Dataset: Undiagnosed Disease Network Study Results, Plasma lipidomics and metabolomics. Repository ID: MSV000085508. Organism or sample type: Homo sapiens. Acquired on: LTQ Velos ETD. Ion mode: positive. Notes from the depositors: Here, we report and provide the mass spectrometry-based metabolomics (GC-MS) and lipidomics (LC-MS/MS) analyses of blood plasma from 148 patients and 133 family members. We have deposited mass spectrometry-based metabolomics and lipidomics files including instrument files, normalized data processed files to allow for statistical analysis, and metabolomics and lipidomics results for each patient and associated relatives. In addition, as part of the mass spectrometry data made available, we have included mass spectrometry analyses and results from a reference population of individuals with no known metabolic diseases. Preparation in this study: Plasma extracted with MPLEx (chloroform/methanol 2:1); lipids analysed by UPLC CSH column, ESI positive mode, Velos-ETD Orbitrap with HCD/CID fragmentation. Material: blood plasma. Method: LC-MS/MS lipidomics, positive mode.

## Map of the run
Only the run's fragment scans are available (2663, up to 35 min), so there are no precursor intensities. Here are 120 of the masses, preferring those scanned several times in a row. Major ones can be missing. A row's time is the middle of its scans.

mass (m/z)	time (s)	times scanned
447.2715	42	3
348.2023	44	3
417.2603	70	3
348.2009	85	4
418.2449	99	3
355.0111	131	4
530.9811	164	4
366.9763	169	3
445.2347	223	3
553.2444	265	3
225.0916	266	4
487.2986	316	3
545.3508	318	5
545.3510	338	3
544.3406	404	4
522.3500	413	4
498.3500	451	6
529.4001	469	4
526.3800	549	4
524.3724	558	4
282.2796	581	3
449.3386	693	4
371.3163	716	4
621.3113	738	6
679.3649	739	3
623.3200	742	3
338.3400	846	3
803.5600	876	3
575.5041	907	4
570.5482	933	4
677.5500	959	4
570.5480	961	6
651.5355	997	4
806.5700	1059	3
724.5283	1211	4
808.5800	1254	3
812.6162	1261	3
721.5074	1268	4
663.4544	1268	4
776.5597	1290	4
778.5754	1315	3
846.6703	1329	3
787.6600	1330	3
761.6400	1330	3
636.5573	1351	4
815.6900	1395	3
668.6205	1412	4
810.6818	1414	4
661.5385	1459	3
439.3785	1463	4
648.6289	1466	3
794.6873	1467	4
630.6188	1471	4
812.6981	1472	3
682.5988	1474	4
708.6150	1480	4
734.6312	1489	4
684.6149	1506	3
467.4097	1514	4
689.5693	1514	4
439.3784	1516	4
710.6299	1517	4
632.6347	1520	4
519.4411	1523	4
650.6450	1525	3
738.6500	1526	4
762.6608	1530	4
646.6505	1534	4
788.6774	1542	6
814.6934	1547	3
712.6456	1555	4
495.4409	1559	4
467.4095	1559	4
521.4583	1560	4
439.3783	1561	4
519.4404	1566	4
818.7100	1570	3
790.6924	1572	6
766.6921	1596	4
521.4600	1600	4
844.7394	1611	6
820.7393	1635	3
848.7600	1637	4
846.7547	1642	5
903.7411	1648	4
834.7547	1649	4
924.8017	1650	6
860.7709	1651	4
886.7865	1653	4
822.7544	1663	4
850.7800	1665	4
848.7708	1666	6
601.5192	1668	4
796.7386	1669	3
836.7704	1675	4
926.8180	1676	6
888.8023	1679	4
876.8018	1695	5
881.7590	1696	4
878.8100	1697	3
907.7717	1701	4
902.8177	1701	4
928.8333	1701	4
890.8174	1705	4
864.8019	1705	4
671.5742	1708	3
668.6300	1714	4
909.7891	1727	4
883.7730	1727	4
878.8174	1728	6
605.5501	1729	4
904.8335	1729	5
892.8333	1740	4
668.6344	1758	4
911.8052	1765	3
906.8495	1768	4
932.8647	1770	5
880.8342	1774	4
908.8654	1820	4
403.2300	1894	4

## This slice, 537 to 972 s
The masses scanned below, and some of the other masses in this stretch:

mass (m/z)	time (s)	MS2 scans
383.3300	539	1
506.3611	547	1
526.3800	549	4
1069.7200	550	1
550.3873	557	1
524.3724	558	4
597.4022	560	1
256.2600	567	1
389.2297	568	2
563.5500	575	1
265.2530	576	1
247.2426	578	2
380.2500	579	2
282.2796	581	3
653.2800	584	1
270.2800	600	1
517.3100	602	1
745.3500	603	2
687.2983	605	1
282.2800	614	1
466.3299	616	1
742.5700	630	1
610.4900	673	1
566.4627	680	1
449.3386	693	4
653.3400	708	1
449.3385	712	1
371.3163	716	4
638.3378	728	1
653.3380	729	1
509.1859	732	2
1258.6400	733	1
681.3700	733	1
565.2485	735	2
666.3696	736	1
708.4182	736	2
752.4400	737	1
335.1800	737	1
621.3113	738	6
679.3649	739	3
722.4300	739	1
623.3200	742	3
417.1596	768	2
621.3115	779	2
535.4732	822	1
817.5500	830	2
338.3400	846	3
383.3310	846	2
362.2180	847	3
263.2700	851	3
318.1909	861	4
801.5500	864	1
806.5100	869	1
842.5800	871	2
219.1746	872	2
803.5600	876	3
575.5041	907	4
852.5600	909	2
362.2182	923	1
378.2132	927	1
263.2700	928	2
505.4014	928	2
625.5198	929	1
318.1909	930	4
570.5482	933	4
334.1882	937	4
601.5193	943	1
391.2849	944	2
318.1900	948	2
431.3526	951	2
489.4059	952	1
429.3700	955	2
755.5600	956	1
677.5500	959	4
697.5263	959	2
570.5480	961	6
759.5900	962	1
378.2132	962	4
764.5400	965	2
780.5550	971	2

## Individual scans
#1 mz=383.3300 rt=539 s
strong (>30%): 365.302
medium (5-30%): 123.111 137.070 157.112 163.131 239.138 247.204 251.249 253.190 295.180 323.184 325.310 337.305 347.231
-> Ion formula probably C27H43O+. This scan alone may not settle the call.

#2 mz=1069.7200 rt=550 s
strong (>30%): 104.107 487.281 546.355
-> Ion formula C52H108N2NaO14P2+; adduct and structure open. Likely class: Glycerophospholipids.
Peaks:
- 104.107: C5H14NO+

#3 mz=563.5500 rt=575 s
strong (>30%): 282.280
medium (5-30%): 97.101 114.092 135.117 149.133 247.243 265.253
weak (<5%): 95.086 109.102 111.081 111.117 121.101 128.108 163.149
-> Ion formula C36H71N2O2+; adduct and structure open. Likely class: Fatty Acyls.
Peaks:
- 95.086: C7H11+
- 97.101: C7H13+
- 111.117: C8H15+
- 114.092: C6H12NO+
- 135.117: C10H15+
- 149.133: C11H17+
- 247.243: C18H31+
- 265.253: C18H33O+
- 282.280: C18H36NO+

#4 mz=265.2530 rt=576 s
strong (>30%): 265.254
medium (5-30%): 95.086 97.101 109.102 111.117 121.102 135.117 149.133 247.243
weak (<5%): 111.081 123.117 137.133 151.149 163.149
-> Ion formula C18H33O+; adduct and structure open.
Peaks:
- 95.086: C7H11+
- 97.101: C7H13+
- 109.102: C8H13+
- 111.081: C7H11O+
- 111.117: C8H15+
- 121.102: C9H13+
- 123.117: C9H15+
- 135.117: C10H15+
- 137.133: C10H17+
- 149.133: C11H17+
- 151.149: C11H19+
- 163.149: C12H19+
- 247.243: C18H31+ loss of H2O
- 265.254: precursor

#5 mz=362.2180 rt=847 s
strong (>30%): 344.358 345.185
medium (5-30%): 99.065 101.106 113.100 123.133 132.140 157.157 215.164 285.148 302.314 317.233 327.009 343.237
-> Ion formula C17H32NO7+; adduct and structure open. This scan alone may not settle the call. Much of the strong signal is not assigned to this ion.

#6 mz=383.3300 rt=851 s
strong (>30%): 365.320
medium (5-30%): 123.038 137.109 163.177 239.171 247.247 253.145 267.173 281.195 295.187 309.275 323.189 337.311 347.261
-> Ion formula probably C27H43O+. This scan alone may not settle the call.
Peaks:
- 365.320: C27H41+ loss of H2O
Possible structures (probability):
- 7-dehydrodesmosterol, CC(C)=CCCC(C)C1CCC2C3=CC=C4CC(O)CCC4(C)C3CCC21C as [M+H]+: 34%
- CC(C)CCCC(C)C1CCC2C3=CC=C4CC(O)CCC4(C)C3=CCC21C as [M+H]+: 3%
- cholesta-5,7-dien-3beta,24S-diol, CC(C)C(O)CCC(C)C1CCC2C3=CC=C4CC(O)CCC4(C)C3CCC21C as [M+H-H2O]+: 3%
- something else: 60%

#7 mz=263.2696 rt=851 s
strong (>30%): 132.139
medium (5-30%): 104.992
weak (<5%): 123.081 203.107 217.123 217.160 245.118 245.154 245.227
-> Ion formula probably C14H35N2O2+.
Peaks:
- 132.139: C7H18NO+

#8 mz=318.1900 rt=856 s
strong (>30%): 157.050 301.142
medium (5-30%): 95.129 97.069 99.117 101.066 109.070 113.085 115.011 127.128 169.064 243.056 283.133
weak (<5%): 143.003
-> Ion formula C15H28NO6+; adduct and structure open. This scan alone may not settle the call. Much of the strong signal is not assigned to this ion.

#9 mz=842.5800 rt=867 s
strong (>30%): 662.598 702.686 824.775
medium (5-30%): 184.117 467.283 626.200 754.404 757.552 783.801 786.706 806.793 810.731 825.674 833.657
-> Ion formula probably C50H76N5O6+. This ion alone may not settle the call. Much of the strong signal is not assigned to this ion.

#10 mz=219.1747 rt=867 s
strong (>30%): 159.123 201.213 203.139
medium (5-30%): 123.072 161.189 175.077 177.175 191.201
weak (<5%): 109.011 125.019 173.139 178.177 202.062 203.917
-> Ion formula probably C15H23O+. This scan alone may not settle the call. Much of the strong signal is not assigned to this ion.

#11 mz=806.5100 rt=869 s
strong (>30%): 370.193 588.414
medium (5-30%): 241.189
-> Ion C48H69N3NaO6+, likely [M+Na]+ of C48H69N3O6; structure open. This scan alone may not settle the call.
Peaks:
- 241.189: C11H26N2NaO2+
- 370.193: C24H24N3O+
- 588.414: C35H55N3NaO3+

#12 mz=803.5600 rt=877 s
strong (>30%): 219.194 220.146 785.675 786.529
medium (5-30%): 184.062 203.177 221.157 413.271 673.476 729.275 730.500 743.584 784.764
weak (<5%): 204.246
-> Tentatively Irganox 3114, CC(C)(C)c1cc(Cn2c(=O)n(Cc3cc(C(C)(C)C)c(O)c(C(C)(C)C)c3)c(=O)n(Cc3cc(C(C)(C)C)c(O)c(C(C)(C)C)c3)c2=O)cc(C(C)(C)C)c1O or a related isomer (C48H69N3O6, [M+NH4]+). The selected precursor is its M+2 isotope peak.

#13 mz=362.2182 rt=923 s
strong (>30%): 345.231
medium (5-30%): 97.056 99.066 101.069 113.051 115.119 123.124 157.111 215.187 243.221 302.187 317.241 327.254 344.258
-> Ion formula probably C17H32NO7+. This scan alone may not settle the call. Much of the strong signal is not assigned to this ion.

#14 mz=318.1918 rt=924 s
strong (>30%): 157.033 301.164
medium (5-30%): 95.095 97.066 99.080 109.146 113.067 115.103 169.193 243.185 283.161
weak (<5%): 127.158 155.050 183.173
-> Ion C15H28NO6+, likely [M+NH4]+ of C15H24O6; structure open. This scan alone may not settle the call.
Peaks:
- 99.080: C6H11O+
- 155.050: C11H7O+
- 301.164: C15H25O6+ loss of NH3

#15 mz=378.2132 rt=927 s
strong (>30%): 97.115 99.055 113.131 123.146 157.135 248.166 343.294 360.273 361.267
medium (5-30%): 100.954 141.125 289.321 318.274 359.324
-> Low-mass fragments fit 99.055 C4H7N2O+.

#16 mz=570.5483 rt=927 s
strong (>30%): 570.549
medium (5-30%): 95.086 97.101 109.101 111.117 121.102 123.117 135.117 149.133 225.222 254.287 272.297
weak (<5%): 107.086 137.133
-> Low-mass fragments fit 149.133 C11H17+, 137.133 C10H17+, 135.117 C10H15+, 123.117 C9H15+, 121.102 C9H13+, 111.117 C8H15+, 109.101 C8H13+, 107.086 C8H11+, 97.101 C7H13+, 95.086 C7H11+.

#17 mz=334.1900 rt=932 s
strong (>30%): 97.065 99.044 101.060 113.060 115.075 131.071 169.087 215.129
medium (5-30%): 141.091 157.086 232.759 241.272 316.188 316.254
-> Low-mass fragments fit 169.087 C9H13O3+, 157.086 C8H13O3+, 131.071 C6H11O3+, 115.075 C6H11O2+, 113.060 C6H9O2+, 101.060 C5H9O2+, 99.044 C5H7O2+, 97.065 C6H9O+.

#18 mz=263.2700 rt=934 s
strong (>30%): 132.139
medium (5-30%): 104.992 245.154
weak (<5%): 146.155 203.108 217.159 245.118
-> Ion formula probably C14H35N2O2+.
Peaks:
- 132.139: C7H18NO+

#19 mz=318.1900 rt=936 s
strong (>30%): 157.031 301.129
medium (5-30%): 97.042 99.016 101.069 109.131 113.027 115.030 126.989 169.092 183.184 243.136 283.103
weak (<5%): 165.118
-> Ion formula C15H28NO6+; adduct and structure open. This scan alone may not settle the call. Much of the strong signal is not assigned to this ion.

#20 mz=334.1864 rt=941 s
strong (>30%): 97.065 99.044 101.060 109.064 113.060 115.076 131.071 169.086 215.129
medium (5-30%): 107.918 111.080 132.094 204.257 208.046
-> Ion formula probably C15H28NO7+. This spectrum alone may not be enough to confirm it.
Peaks:
- 97.065: C6H9O+
- 99.044: C5H7O2+
- 101.060: C5H9O2+
- 109.064: C7H9O+
- 111.080: C7H11O+
- 113.060: C6H9O2+
- 115.076: C6H11O2+
- 131.071: C6H11O3+
- 132.094: C10H12+•
- 169.086: C9H13O3+
- 208.046: C6H10NO7+
- 215.129: C11H19O4+

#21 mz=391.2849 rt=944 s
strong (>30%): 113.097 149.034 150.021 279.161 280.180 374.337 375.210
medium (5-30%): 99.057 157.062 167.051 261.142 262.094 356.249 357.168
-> Ion formula probably C24H39O4+. Much of the strong signal is not assigned to this ion.

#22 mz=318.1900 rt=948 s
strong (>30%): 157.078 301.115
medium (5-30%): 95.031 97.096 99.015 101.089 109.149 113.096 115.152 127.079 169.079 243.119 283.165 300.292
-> Ion formula C15H28NO6+; adduct and structure open. This scan alone may not settle the call. Much of the strong signal is not assigned to this ion.

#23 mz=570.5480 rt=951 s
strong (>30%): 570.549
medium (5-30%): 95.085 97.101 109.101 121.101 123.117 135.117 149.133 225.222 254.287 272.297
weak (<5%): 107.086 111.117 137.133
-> Low-mass fragments fit 149.133 C11H17+, 137.133 C10H17+, 135.117 C10H15+, 123.117 C9H15+, 121.101 C9H13+, 111.117 C8H15+, 109.101 C8H13+, 107.086 C8H11+, 97.101 C7H13+, 95.085 C7H11+.

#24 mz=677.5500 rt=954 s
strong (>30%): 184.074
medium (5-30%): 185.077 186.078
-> Reads as inorganic or metal-containing ion. This scan alone may not settle the call.

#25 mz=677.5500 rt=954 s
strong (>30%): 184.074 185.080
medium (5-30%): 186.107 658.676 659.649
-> Reads as inorganic or metal-containing ion. This scan alone may not settle the call.

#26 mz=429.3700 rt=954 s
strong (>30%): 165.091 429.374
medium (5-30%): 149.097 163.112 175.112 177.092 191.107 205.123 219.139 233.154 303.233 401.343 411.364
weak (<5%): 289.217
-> Candidate ion formulas, none certain: C24H49N2O4+ 0.31. Low-mass fragments fit 163.112 C11H15O+, 149.097 C10H13O+.

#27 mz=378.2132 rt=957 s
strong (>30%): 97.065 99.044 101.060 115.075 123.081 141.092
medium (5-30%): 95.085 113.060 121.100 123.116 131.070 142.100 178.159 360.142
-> Candidate ion formulas, none certain: C17H32NO8+ 0.68. If right, neutral C17H28O8, [M+NH4]+. Assuming C17H32NO8+: fragment formulas: 178.159 C12H20N+, 141.092 C8H13O2+, 131.070 C6H11O3+, 123.116 C9H15+, 123.081 C8H11O+, 115.075 C6H11O2+, 113.060 C6H9O2+, 101.060 C5H9O2+, 99.044 C5H7O2+, 97.065 C6H9O+, 95.085 C7H11+.

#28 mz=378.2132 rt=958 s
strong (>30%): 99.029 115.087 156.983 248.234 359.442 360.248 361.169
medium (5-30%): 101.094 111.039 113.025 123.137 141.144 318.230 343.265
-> Low-mass fragments fit 115.087 C5H11N2O+.

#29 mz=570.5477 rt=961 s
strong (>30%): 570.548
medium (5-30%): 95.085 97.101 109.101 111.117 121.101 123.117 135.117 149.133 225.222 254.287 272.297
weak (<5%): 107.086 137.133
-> Low-mass fragments fit 149.133 C11H17+, 137.133 C10H17+, 135.117 C10H15+, 123.117 C9H15+, 121.101 C9H13+, 111.117 C8H15+, 109.101 C8H13+, 107.086 C8H11+, 97.101 C7H13+, 95.085 C7H11+.

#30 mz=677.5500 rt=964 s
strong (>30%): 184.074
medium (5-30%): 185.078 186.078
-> Reads as inorganic or metal-containing ion. This scan alone may not settle the call.

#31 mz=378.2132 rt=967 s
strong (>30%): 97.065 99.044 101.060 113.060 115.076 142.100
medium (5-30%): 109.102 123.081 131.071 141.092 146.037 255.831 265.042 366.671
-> Ion formula probably C17H32NO8+. This spectrum alone may not be enough to confirm it.
Peaks:
- 97.065: C6H9O+
- 99.044: C5H7O2+
- 101.060: C5H9O2+
- 109.102: C8H13+
- 113.060: C6H9O2+
- 115.076: C6H11O2+
- 123.081: C8H11O+
- 131.071: C6H11O3+
- 141.092: C8H13O2+
- 146.037: C9H6O2+•

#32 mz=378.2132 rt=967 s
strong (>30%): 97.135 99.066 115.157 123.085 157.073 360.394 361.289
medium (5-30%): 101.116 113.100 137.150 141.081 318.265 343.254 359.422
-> Low-mass fragments fit 99.066 C3H7N4+.

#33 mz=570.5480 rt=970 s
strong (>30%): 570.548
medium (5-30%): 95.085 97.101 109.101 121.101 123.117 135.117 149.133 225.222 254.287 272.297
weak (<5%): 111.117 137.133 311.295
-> Low-mass fragments fit 149.133 C11H17+, 137.133 C10H17+, 135.117 C10H15+, 123.117 C9H15+, 121.101 C9H13+, 111.117 C8H15+, 109.101 C8H13+, 97.101 C7H13+, 95.085 C7H11+.

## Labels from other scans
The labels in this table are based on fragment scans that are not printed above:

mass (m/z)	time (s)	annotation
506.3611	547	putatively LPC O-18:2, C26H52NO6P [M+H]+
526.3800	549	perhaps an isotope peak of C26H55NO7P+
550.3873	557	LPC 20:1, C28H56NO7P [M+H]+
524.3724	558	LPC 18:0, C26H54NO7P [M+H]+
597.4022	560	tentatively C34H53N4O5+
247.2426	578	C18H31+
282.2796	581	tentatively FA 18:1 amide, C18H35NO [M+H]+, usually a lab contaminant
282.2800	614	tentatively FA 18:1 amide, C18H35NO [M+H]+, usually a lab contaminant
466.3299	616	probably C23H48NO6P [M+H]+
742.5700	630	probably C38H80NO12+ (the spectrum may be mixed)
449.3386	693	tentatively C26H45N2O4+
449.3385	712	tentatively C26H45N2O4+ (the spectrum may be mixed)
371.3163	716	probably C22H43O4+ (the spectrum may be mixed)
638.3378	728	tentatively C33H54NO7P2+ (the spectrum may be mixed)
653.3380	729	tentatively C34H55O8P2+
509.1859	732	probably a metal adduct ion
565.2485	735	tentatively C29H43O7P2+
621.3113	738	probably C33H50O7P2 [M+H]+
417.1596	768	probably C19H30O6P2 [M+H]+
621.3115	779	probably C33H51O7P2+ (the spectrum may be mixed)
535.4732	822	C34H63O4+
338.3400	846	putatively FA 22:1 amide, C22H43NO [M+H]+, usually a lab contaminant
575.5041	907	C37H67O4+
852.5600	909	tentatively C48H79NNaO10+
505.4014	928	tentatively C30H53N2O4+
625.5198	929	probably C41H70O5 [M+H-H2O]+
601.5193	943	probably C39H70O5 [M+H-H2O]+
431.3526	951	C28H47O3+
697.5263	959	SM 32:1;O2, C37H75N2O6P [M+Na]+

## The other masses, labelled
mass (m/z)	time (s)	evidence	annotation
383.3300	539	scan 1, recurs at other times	tentatively C27H43O+ (perhaps background, or a peak's tail)
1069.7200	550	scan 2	C52H108N2NaO14P2+
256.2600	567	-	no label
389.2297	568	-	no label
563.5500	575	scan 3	C36H71N2O2+
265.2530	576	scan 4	C18H33O+
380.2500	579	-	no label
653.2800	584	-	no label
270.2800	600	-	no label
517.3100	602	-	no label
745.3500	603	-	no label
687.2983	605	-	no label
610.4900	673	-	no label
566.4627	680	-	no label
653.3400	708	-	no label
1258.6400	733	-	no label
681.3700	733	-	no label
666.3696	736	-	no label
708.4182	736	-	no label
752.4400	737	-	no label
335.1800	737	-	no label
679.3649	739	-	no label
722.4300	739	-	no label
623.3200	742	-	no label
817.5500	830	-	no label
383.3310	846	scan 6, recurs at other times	tentatively C27H43O+ (perhaps background, or a peak's tail)
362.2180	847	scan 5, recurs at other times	probably C17H32NO7+ (the spectrum may be mixed) (perhaps background, or a peak's tail)
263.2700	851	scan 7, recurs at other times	tentatively C14H35N2O2+ (perhaps background, or a peak's tail)
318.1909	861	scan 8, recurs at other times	probably C15H28NO6+ (the spectrum may be mixed) (perhaps background, or a peak's tail)
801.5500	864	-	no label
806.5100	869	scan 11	probably C48H69N3O6 [M+Na]+
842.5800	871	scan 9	tentatively C50H76N5O6+ (the spectrum may be mixed)
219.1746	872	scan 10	tentatively C15H23O+ (the spectrum may be mixed)
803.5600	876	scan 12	perhaps an isotope peak of C48H73N4O6+
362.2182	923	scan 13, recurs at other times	tentatively C17H32NO7+ (the spectrum may be mixed) (perhaps background, or a peak's tail)
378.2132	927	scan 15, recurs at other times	no label (perhaps background, or a peak's tail)
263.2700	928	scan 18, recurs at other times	tentatively C14H35N2O2+ (perhaps background, or a peak's tail)
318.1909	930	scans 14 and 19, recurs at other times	probably C15H24O6 [M+NH4]+ (perhaps background, or a peak's tail)
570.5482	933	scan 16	no label
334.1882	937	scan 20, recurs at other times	tentatively C15H28NO7+ (perhaps background, or a peak's tail)
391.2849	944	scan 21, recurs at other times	tentatively C24H39O4+ (the spectrum may be mixed) (perhaps background, or a peak's tail)
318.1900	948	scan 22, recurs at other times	probably C15H28NO6+ (the spectrum may be mixed) (perhaps background, or a peak's tail)
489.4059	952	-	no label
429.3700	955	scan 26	no label
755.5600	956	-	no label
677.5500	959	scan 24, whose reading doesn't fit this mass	no label
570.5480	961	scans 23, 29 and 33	no label
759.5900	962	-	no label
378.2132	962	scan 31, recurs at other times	tentatively C17H32NO8+ (perhaps background, or a peak's tail)
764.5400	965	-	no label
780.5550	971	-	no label